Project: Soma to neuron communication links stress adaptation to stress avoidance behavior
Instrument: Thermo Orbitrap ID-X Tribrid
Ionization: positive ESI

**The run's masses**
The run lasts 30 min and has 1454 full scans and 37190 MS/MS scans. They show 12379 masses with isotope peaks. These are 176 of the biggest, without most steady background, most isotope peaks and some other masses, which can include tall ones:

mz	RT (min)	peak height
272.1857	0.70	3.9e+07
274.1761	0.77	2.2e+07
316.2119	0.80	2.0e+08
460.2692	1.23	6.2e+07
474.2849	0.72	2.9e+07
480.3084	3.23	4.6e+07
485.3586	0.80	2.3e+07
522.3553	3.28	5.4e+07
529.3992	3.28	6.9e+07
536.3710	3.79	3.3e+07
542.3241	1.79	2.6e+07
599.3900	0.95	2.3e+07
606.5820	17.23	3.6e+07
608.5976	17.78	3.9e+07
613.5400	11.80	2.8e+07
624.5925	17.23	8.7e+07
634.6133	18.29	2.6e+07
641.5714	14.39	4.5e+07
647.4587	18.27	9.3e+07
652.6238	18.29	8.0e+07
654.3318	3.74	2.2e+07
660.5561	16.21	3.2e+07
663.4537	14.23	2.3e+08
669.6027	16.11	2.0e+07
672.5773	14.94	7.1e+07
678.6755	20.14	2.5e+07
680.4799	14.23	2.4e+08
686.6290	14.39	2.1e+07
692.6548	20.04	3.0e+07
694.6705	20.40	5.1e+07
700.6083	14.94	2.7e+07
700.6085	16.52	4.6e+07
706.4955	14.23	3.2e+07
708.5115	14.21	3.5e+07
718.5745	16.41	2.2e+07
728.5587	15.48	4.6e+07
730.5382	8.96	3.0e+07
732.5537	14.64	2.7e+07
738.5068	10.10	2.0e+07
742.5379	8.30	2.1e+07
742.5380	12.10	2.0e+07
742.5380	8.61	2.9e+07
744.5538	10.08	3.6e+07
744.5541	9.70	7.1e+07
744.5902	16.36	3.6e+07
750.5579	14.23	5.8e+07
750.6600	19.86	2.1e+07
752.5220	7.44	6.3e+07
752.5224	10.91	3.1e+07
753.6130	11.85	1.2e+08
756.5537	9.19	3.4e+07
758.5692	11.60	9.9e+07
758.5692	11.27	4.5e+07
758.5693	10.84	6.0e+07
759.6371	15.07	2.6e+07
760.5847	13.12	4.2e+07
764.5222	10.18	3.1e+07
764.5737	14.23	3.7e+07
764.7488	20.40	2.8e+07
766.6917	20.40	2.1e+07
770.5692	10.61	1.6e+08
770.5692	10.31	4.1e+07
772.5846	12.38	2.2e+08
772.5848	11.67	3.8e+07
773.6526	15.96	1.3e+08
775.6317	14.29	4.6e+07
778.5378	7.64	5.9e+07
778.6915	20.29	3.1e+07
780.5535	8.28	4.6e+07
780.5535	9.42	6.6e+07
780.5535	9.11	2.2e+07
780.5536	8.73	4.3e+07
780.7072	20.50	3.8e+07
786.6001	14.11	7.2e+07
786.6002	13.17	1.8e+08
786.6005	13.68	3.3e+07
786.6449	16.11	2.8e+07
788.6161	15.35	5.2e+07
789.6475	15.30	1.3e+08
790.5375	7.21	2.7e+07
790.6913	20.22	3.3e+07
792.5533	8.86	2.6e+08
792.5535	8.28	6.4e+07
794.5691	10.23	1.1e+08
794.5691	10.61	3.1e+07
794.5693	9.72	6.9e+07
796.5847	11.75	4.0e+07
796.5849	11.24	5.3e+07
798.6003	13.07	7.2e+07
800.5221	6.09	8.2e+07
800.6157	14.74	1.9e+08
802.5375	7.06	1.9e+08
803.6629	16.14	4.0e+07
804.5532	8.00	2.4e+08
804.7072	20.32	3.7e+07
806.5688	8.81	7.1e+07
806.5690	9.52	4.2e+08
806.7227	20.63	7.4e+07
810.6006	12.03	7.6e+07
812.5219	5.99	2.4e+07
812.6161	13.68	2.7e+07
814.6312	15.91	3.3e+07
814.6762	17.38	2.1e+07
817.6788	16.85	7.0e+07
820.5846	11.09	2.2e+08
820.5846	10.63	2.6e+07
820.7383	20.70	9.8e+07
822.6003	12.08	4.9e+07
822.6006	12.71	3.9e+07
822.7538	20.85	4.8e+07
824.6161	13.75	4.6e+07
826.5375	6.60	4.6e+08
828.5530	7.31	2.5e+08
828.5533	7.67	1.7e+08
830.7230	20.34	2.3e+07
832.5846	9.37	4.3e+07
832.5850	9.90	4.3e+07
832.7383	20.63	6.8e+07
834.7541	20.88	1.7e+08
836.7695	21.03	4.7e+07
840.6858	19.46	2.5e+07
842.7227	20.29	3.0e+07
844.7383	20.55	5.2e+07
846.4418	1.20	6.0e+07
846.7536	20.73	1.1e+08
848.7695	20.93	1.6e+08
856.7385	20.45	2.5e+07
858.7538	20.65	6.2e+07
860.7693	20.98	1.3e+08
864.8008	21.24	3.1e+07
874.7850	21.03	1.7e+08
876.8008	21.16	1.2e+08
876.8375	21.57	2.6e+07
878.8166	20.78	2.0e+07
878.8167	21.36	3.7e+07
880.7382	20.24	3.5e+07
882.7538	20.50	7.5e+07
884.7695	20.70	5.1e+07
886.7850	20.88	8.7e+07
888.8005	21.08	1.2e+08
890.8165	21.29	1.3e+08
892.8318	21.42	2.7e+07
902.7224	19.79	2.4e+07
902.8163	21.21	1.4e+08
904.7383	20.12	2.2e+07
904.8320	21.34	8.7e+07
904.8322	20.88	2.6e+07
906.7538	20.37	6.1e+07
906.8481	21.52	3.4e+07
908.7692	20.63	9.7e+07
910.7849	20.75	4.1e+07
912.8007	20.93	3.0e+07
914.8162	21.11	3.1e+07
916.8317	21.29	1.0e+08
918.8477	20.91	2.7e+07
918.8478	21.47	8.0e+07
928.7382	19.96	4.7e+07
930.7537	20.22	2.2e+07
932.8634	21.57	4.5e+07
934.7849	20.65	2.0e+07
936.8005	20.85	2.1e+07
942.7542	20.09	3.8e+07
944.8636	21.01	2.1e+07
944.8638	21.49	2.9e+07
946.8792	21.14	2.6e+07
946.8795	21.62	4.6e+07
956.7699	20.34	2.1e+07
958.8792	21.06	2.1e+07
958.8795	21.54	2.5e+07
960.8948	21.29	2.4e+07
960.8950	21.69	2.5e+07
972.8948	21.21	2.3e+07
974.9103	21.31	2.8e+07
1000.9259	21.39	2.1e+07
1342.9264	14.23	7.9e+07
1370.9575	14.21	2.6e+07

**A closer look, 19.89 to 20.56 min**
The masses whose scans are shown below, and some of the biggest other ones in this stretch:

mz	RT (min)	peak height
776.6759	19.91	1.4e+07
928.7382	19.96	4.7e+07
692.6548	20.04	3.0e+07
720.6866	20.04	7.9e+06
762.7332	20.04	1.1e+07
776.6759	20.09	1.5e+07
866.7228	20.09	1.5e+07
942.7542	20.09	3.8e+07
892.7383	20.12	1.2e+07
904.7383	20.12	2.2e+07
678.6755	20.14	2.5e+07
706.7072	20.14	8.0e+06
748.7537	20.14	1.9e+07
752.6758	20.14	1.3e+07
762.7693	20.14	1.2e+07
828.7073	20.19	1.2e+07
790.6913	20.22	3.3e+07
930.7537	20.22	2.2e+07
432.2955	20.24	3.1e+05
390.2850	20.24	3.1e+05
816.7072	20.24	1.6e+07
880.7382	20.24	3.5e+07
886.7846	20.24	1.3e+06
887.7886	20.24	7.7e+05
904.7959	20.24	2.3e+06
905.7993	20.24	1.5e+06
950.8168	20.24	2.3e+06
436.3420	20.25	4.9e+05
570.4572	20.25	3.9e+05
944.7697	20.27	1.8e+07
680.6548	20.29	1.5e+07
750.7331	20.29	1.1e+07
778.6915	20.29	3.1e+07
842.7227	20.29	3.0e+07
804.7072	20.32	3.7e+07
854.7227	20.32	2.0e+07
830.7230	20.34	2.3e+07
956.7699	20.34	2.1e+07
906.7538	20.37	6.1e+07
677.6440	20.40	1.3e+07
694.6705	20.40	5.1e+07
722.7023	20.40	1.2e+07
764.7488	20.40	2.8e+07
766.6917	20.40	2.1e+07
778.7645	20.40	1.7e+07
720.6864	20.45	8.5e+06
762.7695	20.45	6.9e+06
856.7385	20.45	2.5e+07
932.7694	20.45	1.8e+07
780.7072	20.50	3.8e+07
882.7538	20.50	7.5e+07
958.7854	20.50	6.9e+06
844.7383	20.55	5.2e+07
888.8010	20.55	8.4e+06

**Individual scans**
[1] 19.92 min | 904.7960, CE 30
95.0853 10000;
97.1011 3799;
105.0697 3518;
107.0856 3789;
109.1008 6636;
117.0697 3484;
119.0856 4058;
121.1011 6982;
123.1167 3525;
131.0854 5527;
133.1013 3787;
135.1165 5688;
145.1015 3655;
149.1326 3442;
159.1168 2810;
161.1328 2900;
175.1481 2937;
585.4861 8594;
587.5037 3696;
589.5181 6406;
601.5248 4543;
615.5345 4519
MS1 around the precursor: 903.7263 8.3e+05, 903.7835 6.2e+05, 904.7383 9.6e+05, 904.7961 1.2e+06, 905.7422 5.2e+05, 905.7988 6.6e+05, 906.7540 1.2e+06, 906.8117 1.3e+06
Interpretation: By mass alone: 159.1168 C12H15+, 149.1326 C11H17+, 135.1165 C10H15+, 133.1013 C10H13+, 131.0854 C10H11+, 123.1167 C9H15+, 121.1011 C9H13+, 119.0856 C9H11+, 117.0697 C9H9+, 109.1008 C8H13+, 107.0856 C8H11+, 105.0697 C8H9+, 97.1011 C7H13+, 95.0853 C7H11+.

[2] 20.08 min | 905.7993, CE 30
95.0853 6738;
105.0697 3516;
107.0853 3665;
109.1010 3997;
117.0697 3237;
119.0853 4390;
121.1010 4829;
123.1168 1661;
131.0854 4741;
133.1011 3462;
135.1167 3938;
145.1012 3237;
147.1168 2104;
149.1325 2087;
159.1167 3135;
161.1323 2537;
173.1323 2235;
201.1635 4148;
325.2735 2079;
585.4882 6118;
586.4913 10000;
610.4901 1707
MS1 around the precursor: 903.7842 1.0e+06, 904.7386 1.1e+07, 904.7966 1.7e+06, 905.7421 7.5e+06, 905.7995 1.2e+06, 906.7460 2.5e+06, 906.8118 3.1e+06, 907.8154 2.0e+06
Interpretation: Ion formula C56H106NO7+; adduct and structure open. (p = 0.94) Likely class: Glycerolipids. The selected precursor is its M+1 isotope peak. The spectrum may be mixed.

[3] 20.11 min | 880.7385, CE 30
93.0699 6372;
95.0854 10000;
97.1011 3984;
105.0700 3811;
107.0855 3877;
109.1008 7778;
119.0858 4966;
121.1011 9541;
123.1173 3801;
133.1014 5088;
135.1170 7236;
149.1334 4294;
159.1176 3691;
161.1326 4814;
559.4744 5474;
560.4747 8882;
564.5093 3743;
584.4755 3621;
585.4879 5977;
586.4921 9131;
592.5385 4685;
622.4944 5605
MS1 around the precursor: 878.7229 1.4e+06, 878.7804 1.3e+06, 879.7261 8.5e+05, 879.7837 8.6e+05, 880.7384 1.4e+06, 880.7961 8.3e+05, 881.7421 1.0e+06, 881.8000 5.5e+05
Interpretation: Ion formula C56H98NO6+; adduct and structure open. (p = 0.99). Likely class: Glycerolipids.
Fragment ions:
- 622.4944 C41H66O4+•
- 585.4879 C38H65O4+
- 559.4744 C39H61NO+•
- 161.1326 C12H17+
- 135.1170 C10H15+
- 133.1014 C10H13+
- 123.1173 C9H15+
- 121.1011 C9H13+
- 119.0858 C9H11+
- 109.1008 C8H13+
- 107.0855 C8H11+
- 105.0700 C8H9+
- 97.1011 C7H13+
- 95.0854 C7H11+
- 93.0699 C7H9+

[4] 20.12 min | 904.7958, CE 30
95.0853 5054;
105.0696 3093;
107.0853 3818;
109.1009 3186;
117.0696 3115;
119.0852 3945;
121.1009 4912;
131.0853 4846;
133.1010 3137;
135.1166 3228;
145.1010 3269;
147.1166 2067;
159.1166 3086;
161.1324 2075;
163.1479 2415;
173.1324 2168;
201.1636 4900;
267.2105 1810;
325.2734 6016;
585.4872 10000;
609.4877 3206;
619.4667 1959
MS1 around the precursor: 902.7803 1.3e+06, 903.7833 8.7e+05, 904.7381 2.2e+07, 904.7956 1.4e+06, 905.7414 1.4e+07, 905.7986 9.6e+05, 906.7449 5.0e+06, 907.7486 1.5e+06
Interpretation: Ion formula C56H106NO7+; adduct and structure open. (p = 0.94) Likely class: Glycerolipids. A better scan would help confirm this. The spectrum may be mixed.
Fragment ions:
- 325.2734 C20H37O3+
- 267.2105 C20H27+
- 201.1636 C15H21+
- 173.1324 C13H17+
- 163.1479 C12H19+
- 161.1324 C12H17+
- 159.1166 C12H15+
- 147.1166 C11H15+
- 145.1010 C11H13+
- 135.1166 C10H15+
- 133.1010 C10H13+
- 131.0853 C10H11+
- 121.1009 C9H13+
- 119.0852 C9H11+
- 117.0696 C9H9+
- 109.1009 C8H13+
- 107.0853 C8H11+
- 105.0696 C8H9+
- 95.0853 C7H11+

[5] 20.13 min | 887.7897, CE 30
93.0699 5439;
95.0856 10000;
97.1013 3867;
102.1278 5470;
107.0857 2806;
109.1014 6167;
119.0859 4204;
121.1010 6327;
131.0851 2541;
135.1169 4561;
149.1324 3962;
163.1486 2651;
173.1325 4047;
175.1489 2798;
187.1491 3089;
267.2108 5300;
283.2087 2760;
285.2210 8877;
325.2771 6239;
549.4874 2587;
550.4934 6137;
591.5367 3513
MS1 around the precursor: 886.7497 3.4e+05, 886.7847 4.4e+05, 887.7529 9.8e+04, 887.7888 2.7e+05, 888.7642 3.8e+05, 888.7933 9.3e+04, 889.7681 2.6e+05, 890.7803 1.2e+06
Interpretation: Ion formula C56H104NO6+; adduct and structure open. The selected precursor is its M+1 isotope peak. (p = 0.95)

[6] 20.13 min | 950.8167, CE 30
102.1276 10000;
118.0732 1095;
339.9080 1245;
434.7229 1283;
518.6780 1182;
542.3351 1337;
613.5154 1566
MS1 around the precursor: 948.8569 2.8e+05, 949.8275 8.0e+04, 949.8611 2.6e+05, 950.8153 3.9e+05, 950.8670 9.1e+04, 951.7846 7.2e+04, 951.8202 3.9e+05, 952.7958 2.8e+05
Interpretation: Best ion formula, uncertain: C61H108NO6+. (p = 0.65).
Fragment ions:
- 102.1276 C6H16N+

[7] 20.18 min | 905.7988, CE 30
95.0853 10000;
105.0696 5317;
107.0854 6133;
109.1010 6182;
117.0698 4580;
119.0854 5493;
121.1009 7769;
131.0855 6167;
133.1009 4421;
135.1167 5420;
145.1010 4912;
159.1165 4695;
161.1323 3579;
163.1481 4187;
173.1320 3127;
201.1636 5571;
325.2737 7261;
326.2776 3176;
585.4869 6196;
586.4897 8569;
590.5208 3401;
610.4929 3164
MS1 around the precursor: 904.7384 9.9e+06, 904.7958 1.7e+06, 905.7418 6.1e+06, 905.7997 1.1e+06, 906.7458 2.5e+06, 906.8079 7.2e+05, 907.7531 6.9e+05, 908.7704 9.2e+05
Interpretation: Best ion formula, uncertain: C56H106NO7+. The spectrum may be mixed.

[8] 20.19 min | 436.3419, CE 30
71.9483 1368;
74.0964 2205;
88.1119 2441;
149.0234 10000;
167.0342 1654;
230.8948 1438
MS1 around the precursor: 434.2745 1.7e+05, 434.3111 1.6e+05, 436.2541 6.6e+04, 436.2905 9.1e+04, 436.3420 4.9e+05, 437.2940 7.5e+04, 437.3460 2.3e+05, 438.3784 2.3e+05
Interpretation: Ion formula C26H46NO4+; adduct and structure open. (p = 1.00). Likely class: Benzene and substituted derivatives.
Fragment ions:
- 167.0342 C8H7O4+
- 149.0234 C8H5O3+

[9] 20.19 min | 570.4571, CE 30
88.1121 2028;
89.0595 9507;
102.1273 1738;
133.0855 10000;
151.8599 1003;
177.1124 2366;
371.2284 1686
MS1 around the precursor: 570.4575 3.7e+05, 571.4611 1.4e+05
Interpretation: Ion formula C29H64NO9+; adduct and structure open. (p = 0.97). Likely class: Organooxygen compounds.
Fragment ions:
- 177.1124 C8H17O4+
- 133.0855 C6H13O3+
- 89.0595 C4H9O2+

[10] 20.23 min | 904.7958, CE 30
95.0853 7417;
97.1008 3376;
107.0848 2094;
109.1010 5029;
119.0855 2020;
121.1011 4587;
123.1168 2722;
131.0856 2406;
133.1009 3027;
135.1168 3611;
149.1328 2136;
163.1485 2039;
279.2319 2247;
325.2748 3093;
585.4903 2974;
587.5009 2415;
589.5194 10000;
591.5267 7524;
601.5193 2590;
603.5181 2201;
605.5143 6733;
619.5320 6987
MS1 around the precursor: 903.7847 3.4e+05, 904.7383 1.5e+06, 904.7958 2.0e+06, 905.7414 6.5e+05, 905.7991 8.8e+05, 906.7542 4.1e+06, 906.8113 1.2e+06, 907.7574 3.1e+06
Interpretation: Best ion formula, uncertain: C56H106NO7+.
Fragment ions:
- 605.5143 C38H69O5+
- 603.5181 C35H71O7+
- 601.5193 C39H69O4+
- 589.5194 C38H69O4+
- 587.5009 C38H67O4+
- 279.2319 C18H31O2+
- 163.1485 C12H19+
- 149.1328 C11H17+
- 135.1168 C10H15+
- 133.1009 C10H13+
- 131.0856 C10H11+
- 123.1168 C9H15+
- 121.1011 C9H13+
- 119.0855 C9H11+
- 109.1010 C8H13+
- 107.0848 C8H11+
- 97.1008 C7H13+
- 95.0853 C7H11+

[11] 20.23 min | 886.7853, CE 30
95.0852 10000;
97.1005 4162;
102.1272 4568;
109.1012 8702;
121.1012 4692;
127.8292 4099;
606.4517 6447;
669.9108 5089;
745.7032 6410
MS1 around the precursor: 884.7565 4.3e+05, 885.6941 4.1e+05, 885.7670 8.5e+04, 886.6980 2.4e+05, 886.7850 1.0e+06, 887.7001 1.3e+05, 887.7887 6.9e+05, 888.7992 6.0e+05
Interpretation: Best ion formula, uncertain: C56H104NO6+. (p = 0.84).
Fragment ions:
- 121.1012 C9H13+
- 109.1012 C8H13+
- 97.1005 C7H13+
- 95.0852 C7H11+

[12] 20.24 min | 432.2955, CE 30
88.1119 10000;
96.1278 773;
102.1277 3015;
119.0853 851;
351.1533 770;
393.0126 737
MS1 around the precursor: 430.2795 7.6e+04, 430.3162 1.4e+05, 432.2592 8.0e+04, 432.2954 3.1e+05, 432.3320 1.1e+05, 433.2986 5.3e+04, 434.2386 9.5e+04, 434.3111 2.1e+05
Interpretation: Best ion formula, uncertain: C22H42NO7+. (p = 0.72).
Ranked candidates for C22H38O7 [M+NH4]+:
- Ascorbyl palmitate, CCCCCCCCCCCCCCCC(=O)OCC(O)C1OC(=O)C(O)=C1O (14%)
- other (86%)
Fragment ions:
- 119.0853 C9H11+
- 102.1277 C6H16N+
- 88.1119 C5H14N+

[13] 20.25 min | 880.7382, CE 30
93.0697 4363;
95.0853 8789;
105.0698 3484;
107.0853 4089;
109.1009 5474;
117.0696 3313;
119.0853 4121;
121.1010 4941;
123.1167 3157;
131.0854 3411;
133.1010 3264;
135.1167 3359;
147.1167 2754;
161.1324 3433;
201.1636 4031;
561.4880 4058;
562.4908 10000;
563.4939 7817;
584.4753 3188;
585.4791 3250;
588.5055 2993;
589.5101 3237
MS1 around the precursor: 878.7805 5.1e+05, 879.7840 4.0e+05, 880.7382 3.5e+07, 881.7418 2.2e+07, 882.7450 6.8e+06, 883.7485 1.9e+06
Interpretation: Ion formula C56H98NO6+; adduct and structure open. (p = 1.00).
Fragment ions:
- 561.4880 C36H65O4+
- 201.1636 C15H21+
- 161.1324 C12H17+
- 147.1167 C11H15+
- 135.1167 C10H15+
- 133.1010 C10H13+
- 131.0854 C10H11+
- 123.1167 C9H15+
- 121.1010 C9H13+
- 119.0853 C9H11+
- 117.0696 C9H9+
- 109.1009 C8H13+
- 107.0853 C8H11+
- 105.0698 C8H9+
- 95.0853 C7H11+
- 93.0697 C7H9+

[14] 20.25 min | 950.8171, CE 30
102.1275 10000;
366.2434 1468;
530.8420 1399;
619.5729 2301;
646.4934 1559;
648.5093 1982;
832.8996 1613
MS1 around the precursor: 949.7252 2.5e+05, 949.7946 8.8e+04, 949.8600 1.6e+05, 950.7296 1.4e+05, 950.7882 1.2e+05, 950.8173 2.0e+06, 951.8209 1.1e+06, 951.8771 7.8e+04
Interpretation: Best ion formula, uncertain: C61H108NO6+. (p = 0.65).
Fragment ions:
- 648.5093 C43H68O4+•
- 102.1275 C6H16N+

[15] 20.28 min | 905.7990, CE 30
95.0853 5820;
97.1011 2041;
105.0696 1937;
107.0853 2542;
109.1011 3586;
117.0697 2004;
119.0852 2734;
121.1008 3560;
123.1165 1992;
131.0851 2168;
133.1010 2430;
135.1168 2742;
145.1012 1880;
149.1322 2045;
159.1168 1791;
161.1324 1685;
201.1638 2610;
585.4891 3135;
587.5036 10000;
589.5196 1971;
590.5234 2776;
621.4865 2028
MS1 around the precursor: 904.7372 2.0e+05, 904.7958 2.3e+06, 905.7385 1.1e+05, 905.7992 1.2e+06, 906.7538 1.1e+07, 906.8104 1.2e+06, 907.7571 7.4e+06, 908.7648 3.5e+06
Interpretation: Best ion formula, uncertain: C56H106NO7+.

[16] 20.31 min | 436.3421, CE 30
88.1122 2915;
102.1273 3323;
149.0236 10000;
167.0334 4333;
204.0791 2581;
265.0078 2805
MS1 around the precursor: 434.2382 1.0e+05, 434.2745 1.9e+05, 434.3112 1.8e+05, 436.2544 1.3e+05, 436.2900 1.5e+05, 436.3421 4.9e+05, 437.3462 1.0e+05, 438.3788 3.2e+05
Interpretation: Best ion formula, uncertain: C26H46NO4+. (p = 0.78).
Fragment ions:
- 167.0334 C8H7O4+
- 149.0236 C8H5O3+

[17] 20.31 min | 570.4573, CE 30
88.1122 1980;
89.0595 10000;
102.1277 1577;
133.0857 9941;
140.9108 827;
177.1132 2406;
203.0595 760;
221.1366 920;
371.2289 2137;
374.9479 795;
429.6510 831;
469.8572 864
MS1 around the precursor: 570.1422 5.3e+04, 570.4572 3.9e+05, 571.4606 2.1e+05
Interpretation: C29H64NO9+; most likely C29H60O9 as [M+NH4]+. No structure assigned. (p = 0.93). Likely class: Organooxygen compounds.
Ranked candidates for C29H60O9 [M+NH4]+:
- CCCCCCCCCCCC(C)OCCOCCOCCOCCOCCOCCOCCOCCO (26%)
- CCCCCCCCCCCCCOCCOCCOCCOCCOCCOCCOCCOCCO (14%)
- CCCCCCCCCCC(CC)OCCOCCOCCOCCOCCOCCOCCOCCO (in silico) (4%)
- CCCCCCC(CCCCCC)OCCOCCOCCOCCOCCOCCOCCOCCO (in silico) (3%)
- other (53%)
Fragment ions:
- 133.0857 C6H13O3+
- 89.0595 C4H9O2+

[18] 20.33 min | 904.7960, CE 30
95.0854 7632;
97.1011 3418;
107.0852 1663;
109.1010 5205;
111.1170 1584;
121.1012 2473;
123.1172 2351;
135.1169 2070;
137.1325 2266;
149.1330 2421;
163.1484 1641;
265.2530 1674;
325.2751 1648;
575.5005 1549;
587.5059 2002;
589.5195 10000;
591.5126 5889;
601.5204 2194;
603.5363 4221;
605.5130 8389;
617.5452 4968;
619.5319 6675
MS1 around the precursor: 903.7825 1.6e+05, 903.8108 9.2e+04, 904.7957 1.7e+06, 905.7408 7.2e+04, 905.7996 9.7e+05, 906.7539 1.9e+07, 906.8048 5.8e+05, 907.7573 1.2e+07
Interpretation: Best ion formula, uncertain: C56H106NO7+.
Fragment ions:
- 605.5130 C38H69O5+
- 589.5195 C38H69O4+
- 325.2751 C23H35N+•
- 265.2530 C18H33O+
- 163.1484 C12H19+
- 149.1330 C11H17+
- 137.1325 C10H17+
- 135.1169 C10H15+
- 123.1172 C9H15+
- 121.1012 C9H13+
- 111.1170 C8H15+
- 109.1010 C8H13+
- 107.0852 C8H11+
- 97.1011 C7H13+
- 95.0854 C7H11+

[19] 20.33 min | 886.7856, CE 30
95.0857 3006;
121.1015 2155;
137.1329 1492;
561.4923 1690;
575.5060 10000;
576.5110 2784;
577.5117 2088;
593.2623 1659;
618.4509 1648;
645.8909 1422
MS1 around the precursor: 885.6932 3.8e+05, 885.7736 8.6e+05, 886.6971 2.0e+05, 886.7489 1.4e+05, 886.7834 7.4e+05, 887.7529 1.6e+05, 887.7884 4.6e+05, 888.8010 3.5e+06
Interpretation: Best ion formula, uncertain: C56H104NO6+.

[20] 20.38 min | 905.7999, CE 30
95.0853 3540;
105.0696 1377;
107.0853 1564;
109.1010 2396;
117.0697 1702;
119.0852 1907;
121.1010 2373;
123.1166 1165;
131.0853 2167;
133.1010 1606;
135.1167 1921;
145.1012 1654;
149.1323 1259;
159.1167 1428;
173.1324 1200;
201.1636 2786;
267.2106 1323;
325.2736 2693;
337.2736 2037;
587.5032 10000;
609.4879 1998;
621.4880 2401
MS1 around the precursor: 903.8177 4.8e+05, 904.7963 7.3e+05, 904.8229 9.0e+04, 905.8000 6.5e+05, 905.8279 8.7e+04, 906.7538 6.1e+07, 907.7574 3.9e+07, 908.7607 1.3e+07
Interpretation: Best ion formula, uncertain: C56H106NO7+.

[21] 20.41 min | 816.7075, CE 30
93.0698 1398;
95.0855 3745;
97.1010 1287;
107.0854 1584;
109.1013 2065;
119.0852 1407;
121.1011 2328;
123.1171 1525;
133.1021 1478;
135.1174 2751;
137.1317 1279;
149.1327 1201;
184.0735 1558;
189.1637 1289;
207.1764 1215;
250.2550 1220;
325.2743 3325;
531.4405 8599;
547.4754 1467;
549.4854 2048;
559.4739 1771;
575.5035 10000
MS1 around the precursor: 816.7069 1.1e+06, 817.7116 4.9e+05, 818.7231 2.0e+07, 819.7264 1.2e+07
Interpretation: [M+NH4]+ of TG 48:4, C51H90O6 (rule-based lipid annotation).
Fragment ions:
- 575.5035 C37H67O4+
- 549.4854 C35H65O4+
- 531.4405 C34H59O4+
- 189.1637 C14H21+
- 149.1327 C11H17+
- 137.1317 C10H17+
- 135.1174 C10H15+
- 123.1171 C9H15+
- 121.1011 C9H13+
- 119.0852 C9H11+
- 109.1013 C8H13+
- 107.0854 C8H11+
- 97.1010 C7H13+
- 95.0855 C7H11+
- 93.0698 C7H9+

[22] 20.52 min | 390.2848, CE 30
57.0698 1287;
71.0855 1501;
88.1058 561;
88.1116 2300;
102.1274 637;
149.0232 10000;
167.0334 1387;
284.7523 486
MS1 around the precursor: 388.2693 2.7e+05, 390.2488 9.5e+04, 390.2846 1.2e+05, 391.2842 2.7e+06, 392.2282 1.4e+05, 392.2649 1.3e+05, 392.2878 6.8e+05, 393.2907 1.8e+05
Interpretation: Best ion formula, uncertain: C20H40NO6+. This ion alone may not settle the call. (p = 0.74).
Fragment ions:
- 167.0334 C8H7O4+
- 149.0232 C8H5O3+
- 102.1274 C6H16N+
- 88.1116 C5H14N+
- 71.0855 C5H11+
- 57.0698 C4H9+

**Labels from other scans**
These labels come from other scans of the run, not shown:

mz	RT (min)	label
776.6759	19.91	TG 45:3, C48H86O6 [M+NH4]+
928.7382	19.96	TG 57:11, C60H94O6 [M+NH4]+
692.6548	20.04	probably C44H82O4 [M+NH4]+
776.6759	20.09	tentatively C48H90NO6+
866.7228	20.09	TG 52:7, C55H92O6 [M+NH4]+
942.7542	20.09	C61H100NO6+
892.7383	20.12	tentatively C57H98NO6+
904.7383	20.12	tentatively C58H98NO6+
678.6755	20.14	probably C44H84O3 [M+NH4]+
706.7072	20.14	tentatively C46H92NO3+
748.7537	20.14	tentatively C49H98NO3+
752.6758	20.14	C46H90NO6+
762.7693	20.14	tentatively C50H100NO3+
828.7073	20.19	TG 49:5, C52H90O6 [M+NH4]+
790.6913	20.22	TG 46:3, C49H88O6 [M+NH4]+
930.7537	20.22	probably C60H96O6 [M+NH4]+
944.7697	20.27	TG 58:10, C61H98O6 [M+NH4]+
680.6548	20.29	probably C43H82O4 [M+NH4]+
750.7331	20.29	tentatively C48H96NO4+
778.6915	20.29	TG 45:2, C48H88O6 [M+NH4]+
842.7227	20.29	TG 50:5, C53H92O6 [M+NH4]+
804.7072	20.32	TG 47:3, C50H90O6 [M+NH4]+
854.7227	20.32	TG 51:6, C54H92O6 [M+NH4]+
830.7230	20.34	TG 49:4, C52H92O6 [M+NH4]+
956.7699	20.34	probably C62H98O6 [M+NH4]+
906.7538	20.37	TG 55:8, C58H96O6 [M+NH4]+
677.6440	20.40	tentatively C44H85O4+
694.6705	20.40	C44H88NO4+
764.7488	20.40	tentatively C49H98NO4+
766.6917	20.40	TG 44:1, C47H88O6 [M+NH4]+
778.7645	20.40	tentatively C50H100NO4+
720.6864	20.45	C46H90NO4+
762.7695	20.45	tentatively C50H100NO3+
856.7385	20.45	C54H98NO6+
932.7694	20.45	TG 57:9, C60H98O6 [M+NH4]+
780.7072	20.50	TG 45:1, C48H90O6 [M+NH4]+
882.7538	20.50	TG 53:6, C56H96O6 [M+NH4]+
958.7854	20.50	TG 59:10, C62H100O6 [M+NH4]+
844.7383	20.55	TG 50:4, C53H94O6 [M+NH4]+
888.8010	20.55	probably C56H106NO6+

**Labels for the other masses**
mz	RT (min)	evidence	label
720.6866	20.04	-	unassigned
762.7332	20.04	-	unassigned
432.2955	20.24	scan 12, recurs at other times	tentatively C22H42NO7+ (perhaps background, or a peak's tail)
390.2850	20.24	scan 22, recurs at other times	tentatively C20H40NO6+ (perhaps background, or a peak's tail)
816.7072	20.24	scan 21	TG 48:4, C51H90O6 [M+NH4]+
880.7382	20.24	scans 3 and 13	C56H98NO6+
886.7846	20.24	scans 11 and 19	tentatively C56H104NO6+
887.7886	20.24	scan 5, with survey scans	probably an isotope peak of 886.7846
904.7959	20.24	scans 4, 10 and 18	probably C56H106NO7+ (the spectrum may be mixed)
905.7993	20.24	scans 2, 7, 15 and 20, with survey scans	probably an isotope peak of 904.7959
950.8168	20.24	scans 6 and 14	tentatively C61H108NO6+
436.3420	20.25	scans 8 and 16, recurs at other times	C26H46NO4+ (perhaps background, or a peak's tail)
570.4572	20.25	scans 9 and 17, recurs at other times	probably C29H60O9 [M+NH4]+ (perhaps background, or a peak's tail)
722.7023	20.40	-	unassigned